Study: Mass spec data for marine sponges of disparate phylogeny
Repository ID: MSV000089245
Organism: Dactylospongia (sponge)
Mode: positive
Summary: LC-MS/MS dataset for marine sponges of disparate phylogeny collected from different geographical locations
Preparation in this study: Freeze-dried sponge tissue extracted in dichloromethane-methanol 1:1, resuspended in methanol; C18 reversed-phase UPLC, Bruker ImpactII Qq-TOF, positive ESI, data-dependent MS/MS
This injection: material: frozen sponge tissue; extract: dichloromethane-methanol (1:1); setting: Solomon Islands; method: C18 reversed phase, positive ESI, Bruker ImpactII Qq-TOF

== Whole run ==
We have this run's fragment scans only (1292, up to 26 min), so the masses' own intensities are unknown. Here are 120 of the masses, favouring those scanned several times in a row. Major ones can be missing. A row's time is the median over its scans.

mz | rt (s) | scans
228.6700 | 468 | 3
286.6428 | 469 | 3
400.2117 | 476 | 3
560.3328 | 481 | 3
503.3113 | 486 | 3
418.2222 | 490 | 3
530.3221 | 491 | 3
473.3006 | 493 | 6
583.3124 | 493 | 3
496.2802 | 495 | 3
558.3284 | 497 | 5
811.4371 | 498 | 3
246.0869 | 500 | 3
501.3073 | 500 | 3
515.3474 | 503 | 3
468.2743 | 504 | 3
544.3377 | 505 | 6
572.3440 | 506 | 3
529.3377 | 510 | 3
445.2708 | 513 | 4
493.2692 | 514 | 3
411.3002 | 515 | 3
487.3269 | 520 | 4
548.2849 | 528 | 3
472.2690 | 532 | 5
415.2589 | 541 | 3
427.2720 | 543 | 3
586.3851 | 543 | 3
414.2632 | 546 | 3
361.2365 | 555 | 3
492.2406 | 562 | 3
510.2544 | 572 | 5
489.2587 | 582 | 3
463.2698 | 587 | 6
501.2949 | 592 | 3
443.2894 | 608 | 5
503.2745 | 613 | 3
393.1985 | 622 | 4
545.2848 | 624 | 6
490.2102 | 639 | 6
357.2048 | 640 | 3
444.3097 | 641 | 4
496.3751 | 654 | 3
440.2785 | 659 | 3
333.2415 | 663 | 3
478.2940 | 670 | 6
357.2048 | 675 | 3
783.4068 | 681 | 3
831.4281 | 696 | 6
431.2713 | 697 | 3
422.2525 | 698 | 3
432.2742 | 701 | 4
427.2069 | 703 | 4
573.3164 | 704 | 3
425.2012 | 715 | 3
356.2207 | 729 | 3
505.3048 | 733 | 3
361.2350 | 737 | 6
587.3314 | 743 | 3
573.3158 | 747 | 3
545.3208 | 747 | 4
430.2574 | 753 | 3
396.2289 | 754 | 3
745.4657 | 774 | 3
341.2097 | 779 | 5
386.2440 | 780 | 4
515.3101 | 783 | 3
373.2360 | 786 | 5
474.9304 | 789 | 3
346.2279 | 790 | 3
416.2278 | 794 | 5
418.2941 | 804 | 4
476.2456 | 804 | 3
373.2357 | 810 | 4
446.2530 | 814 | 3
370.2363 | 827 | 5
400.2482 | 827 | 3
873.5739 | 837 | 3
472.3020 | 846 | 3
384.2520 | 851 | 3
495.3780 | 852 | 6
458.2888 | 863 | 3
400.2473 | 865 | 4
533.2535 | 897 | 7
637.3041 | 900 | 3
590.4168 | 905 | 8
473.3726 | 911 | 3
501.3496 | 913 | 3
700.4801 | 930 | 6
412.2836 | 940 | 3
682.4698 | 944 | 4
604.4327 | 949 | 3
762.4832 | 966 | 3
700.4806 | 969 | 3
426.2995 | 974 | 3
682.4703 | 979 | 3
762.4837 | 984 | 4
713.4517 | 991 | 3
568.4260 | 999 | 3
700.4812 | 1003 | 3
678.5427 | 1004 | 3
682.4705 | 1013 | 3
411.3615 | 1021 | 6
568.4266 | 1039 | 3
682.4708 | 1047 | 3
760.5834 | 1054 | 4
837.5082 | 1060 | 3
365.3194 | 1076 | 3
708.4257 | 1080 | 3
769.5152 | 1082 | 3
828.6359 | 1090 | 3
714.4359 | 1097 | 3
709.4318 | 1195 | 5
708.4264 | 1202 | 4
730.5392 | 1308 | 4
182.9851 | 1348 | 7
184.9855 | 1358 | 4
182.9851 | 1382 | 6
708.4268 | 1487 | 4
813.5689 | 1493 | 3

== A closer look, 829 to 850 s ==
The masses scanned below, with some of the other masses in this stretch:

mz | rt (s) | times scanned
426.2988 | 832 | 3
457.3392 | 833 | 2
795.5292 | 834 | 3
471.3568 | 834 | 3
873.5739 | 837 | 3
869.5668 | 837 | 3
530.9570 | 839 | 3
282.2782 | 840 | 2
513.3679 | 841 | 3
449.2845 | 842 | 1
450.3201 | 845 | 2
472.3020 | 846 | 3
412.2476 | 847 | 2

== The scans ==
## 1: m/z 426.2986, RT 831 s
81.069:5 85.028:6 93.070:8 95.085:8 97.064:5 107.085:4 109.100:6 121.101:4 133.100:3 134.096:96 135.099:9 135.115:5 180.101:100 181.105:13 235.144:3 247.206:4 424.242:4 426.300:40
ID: Likely formula C27H39NO3 ([M+H]+, ion C27H40NO3+).
Peak formulas, by exact mass: 81.069 C6H9+; 85.028 C4H5O2+; 93.070 C7H9+; 95.085 C7H11+; 97.064 C6H9O+; 109.100 C8H13+; 134.096 C9H12N+; 180.101 C10H14NO2+; 426.300 C27H40NO3+ (precursor)
Candidates for C27H39NO3 [M+H]+, with the chance of each: Spongidepsin, C#CCCCC1CC(C)CCC(C)CC(C)C(=O)N(C)C(Cc2ccccc2)C(=O)O1 (44%); other (56%)

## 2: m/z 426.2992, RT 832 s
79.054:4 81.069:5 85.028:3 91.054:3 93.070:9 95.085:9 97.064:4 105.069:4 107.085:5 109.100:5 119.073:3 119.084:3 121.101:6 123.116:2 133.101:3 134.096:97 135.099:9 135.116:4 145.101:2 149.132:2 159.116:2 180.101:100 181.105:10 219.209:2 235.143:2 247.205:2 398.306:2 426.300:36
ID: Likely formula C27H39NO3 ([M+H]+, ion C27H40NO3+).
Peak formulas, by exact mass: 79.054 C6H7+; 81.069 C6H9+; 93.070 C7H9+; 95.085 C7H11+; 97.064 C6H9O+; 107.085 C8H11+; 109.100 C8H13+; 134.096 C9H12N+; 180.101 C10H14NO2+; 426.300 C27H40NO3+ (precursor)
Candidates for C27H39NO3 [M+H]+, with the chance of each: Spongidepsin, C#CCCCC1CC(C)CCC(C)CC(C)C(=O)N(C)C(Cc2ccccc2)C(=O)O1 (44%); other (56%)

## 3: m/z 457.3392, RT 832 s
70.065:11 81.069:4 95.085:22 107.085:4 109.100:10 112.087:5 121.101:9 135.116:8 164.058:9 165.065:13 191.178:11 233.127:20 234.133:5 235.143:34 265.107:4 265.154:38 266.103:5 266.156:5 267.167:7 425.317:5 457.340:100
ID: Fragments with one fitting formula: 107.085 C8H11+, 81.069 C6H9+, 70.065 C4H8N+. Commonly read as 70.065 (proline immonium), though other structures fit. No confident formula. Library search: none.

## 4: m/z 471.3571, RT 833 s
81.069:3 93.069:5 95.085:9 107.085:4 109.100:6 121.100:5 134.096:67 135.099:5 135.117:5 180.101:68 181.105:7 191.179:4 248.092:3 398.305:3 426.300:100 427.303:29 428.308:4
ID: Best ion formula, uncertain: C29H47N2O3+.
Peak formulas, by exact mass: 93.069 C7H9+; 95.085 C7H11+; 107.085 C8H11+; 109.100 C8H13+; 134.096 C9H12N+; 180.101 C10H14NO2+; 426.300 C27H40NO3+

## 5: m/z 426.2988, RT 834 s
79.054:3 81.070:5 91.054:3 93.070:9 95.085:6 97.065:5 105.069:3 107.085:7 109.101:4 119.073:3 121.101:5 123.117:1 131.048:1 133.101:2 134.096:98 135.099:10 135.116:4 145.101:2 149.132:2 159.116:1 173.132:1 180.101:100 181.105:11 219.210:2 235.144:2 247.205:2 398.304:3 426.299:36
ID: Likely formula C27H39NO3 ([M+H]+, ion C27H40NO3+).
Peak formulas, by exact mass: 81.070 C6H9+; 93.070 C7H9+; 95.085 C7H11+; 97.065 C6H9O+; 107.085 C8H11+; 109.101 C8H13+; 134.096 C9H12N+; 180.101 C10H14NO2+; 426.299 C27H40NO3+ (precursor)
Candidates for C27H39NO3 [M+H]+, with the chance of each: Spongidepsin, C#CCCCC1CC(C)CCC(C)CC(C)C(=O)N(C)C(Cc2ccccc2)C(=O)O1 (44%); other (56%)

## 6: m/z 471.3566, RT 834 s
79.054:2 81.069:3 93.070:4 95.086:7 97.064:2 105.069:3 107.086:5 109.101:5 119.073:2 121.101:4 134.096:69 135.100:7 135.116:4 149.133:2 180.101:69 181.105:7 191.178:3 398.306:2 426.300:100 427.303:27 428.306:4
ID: Best ion formula, uncertain: C29H47N2O3+.
Peak formulas, by exact mass: 95.086 C7H11+; 107.086 C8H11+; 109.101 C8H13+; 134.096 C9H12N+; 180.101 C10H14NO2+; 426.300 C27H40NO3+

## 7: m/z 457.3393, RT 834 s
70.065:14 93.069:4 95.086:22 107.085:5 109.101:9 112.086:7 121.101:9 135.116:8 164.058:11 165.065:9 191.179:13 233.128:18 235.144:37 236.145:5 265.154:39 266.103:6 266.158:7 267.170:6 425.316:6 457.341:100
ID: Fragments with one fitting formula: 107.085 C8H11+, 95.086 C7H11+, 70.065 C4H8N+. Commonly read as 70.065 (proline immonium), though other structures fit. Tentative formulas, best first: C28H45N2O3+ 0.13. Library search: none.

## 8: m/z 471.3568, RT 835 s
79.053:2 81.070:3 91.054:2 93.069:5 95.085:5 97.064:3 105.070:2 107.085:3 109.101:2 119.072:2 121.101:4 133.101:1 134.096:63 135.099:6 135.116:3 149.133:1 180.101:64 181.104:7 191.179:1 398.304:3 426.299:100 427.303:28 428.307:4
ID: Best ion formula, uncertain: C29H47N2O3+.
Peak formulas, by exact mass: 93.069 C7H9+; 95.085 C7H11+; 134.096 C9H12N+; 180.101 C10H14NO2+; 426.299 C27H40NO3+

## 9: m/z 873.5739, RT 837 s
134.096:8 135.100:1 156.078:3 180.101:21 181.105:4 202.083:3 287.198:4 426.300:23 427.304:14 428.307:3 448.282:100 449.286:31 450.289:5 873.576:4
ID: The ion is C54H78N2NaO6+.
Peak formulas, by exact mass: 134.096 C9H12N+; 180.101 C10H14NO2+; 873.576 C54H78N2NaO6+ (precursor)

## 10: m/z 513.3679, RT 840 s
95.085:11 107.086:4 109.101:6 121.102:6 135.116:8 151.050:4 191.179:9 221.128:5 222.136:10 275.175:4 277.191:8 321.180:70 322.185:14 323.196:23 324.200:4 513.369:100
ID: Fragments with one fitting formula: 107.086 C8H11+, 95.085 C7H11+. No confident formula. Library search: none.

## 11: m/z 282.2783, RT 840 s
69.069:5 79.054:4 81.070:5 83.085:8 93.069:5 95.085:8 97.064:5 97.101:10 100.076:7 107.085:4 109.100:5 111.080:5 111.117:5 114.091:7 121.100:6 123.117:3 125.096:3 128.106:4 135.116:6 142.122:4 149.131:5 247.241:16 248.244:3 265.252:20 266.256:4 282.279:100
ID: C18H35NO, seen as [M+H]+: FA 18:1 amide. Belongs to fatty acid amide.
Peak formulas, by exact mass: 69.069 C5H9+; 79.054 C6H7+; 81.070 C6H9+; 83.085 C6H11+; 93.069 C7H9+; 95.085 C7H11+; 97.064 C6H9O+; 97.101 C7H13+; 100.076 C5H10NO+; 107.085 C8H11+; 109.100 C8H13+; 111.080 C7H11O+; 111.117 C8H15+; 114.091 C6H12NO+; 123.117 C9H15+; 125.096 C8H13O+; 128.106 C7H14NO+; 142.122 C8H16NO+; 149.131 C11H17+; 247.241 C18H31+; 265.252 C18H33O+; 282.279 C18H36NO+ (precursor)

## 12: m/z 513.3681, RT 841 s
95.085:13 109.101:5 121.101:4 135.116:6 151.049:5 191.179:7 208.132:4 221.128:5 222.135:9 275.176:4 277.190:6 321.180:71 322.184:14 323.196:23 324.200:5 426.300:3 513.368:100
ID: Fragments with one fitting formula: 109.101 C8H13+, 95.085 C7H11+. No confident formula. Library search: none.

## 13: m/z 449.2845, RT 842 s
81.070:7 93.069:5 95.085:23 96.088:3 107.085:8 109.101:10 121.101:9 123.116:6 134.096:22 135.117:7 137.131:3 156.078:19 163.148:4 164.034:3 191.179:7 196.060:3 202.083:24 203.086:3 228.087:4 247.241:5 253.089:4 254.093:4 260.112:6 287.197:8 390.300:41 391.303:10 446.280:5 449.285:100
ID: Fragments with one fitting formula: 163.148 C12H19+, 123.116 C9H15+, 107.085 C8H11+, 95.085 C7H11+, 93.069 C7H9+, 81.070 C6H9+. No confident formula. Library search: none.

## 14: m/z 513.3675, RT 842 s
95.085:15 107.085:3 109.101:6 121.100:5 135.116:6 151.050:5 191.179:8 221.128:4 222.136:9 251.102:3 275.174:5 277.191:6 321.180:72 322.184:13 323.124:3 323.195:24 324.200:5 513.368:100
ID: Best ion formula, uncertain: C27H55NaO5P+. This ion alone may not settle the call.
Peak formulas, by exact mass: 95.085 C7H11+; 107.085 C8H11+; 109.101 C8H13+; 275.174 C12H29NaO3P+; 513.368 C27H55NaO5P+ (precursor)

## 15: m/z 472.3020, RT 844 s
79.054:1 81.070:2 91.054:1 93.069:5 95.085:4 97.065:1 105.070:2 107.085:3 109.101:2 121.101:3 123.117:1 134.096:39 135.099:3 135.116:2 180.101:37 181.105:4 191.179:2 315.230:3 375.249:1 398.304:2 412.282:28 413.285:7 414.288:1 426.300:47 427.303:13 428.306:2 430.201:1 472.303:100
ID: Likely formula C26H43NO5 ([M+Na]+, ion C26H43NNaO5+). This scan alone may not settle the call.
Peak formulas, by exact mass: 81.070 C6H9+; 93.069 C7H9+; 95.085 C7H11+; 105.070 C8H9+; 107.085 C8H11+; 109.101 C8H13+; 134.096 C9H12N+; 180.101 C10H14NO2+; 412.282 C24H39NNaO3+; 426.300 C25H41NNaO3+; 472.303 C26H43NNaO5+ (precursor)

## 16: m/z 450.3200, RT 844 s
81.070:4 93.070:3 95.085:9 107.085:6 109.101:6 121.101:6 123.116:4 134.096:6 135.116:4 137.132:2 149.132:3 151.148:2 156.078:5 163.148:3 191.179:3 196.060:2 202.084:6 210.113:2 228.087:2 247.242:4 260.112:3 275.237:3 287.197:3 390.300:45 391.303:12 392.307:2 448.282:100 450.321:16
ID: Comes out with scan 15, and together they fit one molecule, C26H43NO5, as [M+Na]+ there and [M+H]+ here. That would make the ion C26H44NO5+.

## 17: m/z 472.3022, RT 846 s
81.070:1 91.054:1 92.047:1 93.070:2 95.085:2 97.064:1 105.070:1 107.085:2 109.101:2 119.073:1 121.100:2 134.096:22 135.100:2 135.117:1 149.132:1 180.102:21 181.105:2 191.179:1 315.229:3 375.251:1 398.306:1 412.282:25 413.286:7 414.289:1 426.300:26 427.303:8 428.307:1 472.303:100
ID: Likely formula C26H43NO5 ([M+Na]+, ion C26H43NNaO5+). This scan alone may not settle the call.
Peak formulas, by exact mass: 81.070 C6H9+; 93.070 C7H9+; 95.085 C7H11+; 105.070 C8H9+; 107.085 C8H11+; 109.101 C8H13+; 134.096 C9H12N+; 180.102 C10H14NO2+; 315.229 C19H32NaO2+; 412.282 C24H39NNaO3+; 426.300 C25H41NNaO3+; 472.303 C26H43NNaO5+ (precursor)

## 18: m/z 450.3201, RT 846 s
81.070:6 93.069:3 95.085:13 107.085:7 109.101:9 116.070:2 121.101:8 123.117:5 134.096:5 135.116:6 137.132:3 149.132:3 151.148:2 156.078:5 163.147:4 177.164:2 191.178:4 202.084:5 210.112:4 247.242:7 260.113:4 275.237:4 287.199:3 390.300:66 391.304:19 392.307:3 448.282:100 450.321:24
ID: Appears at about the same time as scan 15, and together they fit one molecule, C26H43NO5, as [M+Na]+ there and [M+H]+ here. That would make the ion C26H44NO5+.

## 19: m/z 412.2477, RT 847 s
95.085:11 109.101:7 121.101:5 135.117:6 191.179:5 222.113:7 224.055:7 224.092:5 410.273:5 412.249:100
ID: Best ion formula, uncertain: C25H34NO4+.
Peak formulas, by exact mass: 95.085 C7H11+; 109.101 C8H13+; 222.113 C12H16NO3+; 224.092 C11H14NO4+; 412.249 C25H34NO4+ (precursor)

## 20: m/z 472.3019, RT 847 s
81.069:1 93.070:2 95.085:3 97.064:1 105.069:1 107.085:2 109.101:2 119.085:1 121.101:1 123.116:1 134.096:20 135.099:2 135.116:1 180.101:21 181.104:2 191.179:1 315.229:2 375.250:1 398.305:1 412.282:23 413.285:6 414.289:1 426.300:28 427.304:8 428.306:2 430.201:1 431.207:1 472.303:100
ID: Likely formula C26H43NO5 ([M+Na]+, ion C26H43NNaO5+). This scan alone may not settle the call.
Peak formulas, by exact mass: 93.070 C7H9+; 95.085 C7H11+; 105.069 C8H9+; 107.085 C8H11+; 109.101 C8H13+; 134.096 C9H12N+; 180.101 C10H14NO2+; 412.282 C24H39NNaO3+; 426.300 C25H41NNaO3+; 472.303 C26H43NNaO5+ (precursor)

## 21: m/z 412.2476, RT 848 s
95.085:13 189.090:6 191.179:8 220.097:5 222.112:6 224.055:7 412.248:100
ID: Best ion formula, uncertain: C25H34NO4+.
Peak formulas, by exact mass: 95.085 C7H11+; 189.090 C12H13O2+; 220.097 C12H14NO3+; 222.112 C12H16NO3+; 412.248 C25H34NO4+ (precursor)
Candidates for C25H33NO4 [M+H]+, with the chance of each: COc1c2c(cc3c1C(CC(=O)C=CC1C(C)=CCCC1(C)C)N(C)CC3)OCO2 (11%); other (89%)

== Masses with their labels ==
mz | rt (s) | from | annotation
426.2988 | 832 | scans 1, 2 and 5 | probably C27H39NO3 [M+H]+
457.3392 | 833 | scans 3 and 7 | unknown
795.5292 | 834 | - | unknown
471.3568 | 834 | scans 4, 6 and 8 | tentatively C29H47N2O3+
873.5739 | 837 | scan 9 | C54H78N2NaO6+
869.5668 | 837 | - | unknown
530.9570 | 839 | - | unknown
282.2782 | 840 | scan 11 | putatively FA 18:1 amide, C18H35NO [M+H]+, usually a lab contaminant
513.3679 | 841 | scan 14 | tentatively C27H55NaO5P+
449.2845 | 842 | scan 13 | unknown
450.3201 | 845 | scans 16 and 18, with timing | probably [M+H]+ of the molecule that gives 472.3020 (C26H43NO5)
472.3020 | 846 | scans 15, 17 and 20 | probably C26H43NO5 [M+Na]+
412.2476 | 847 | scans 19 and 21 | tentatively C25H34NO4+

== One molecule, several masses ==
- At 846 s, 2 masses probably come from one molecule, C26H43NO5: 472.3020 [M+Na]+ and 450.3201 [M+H]+.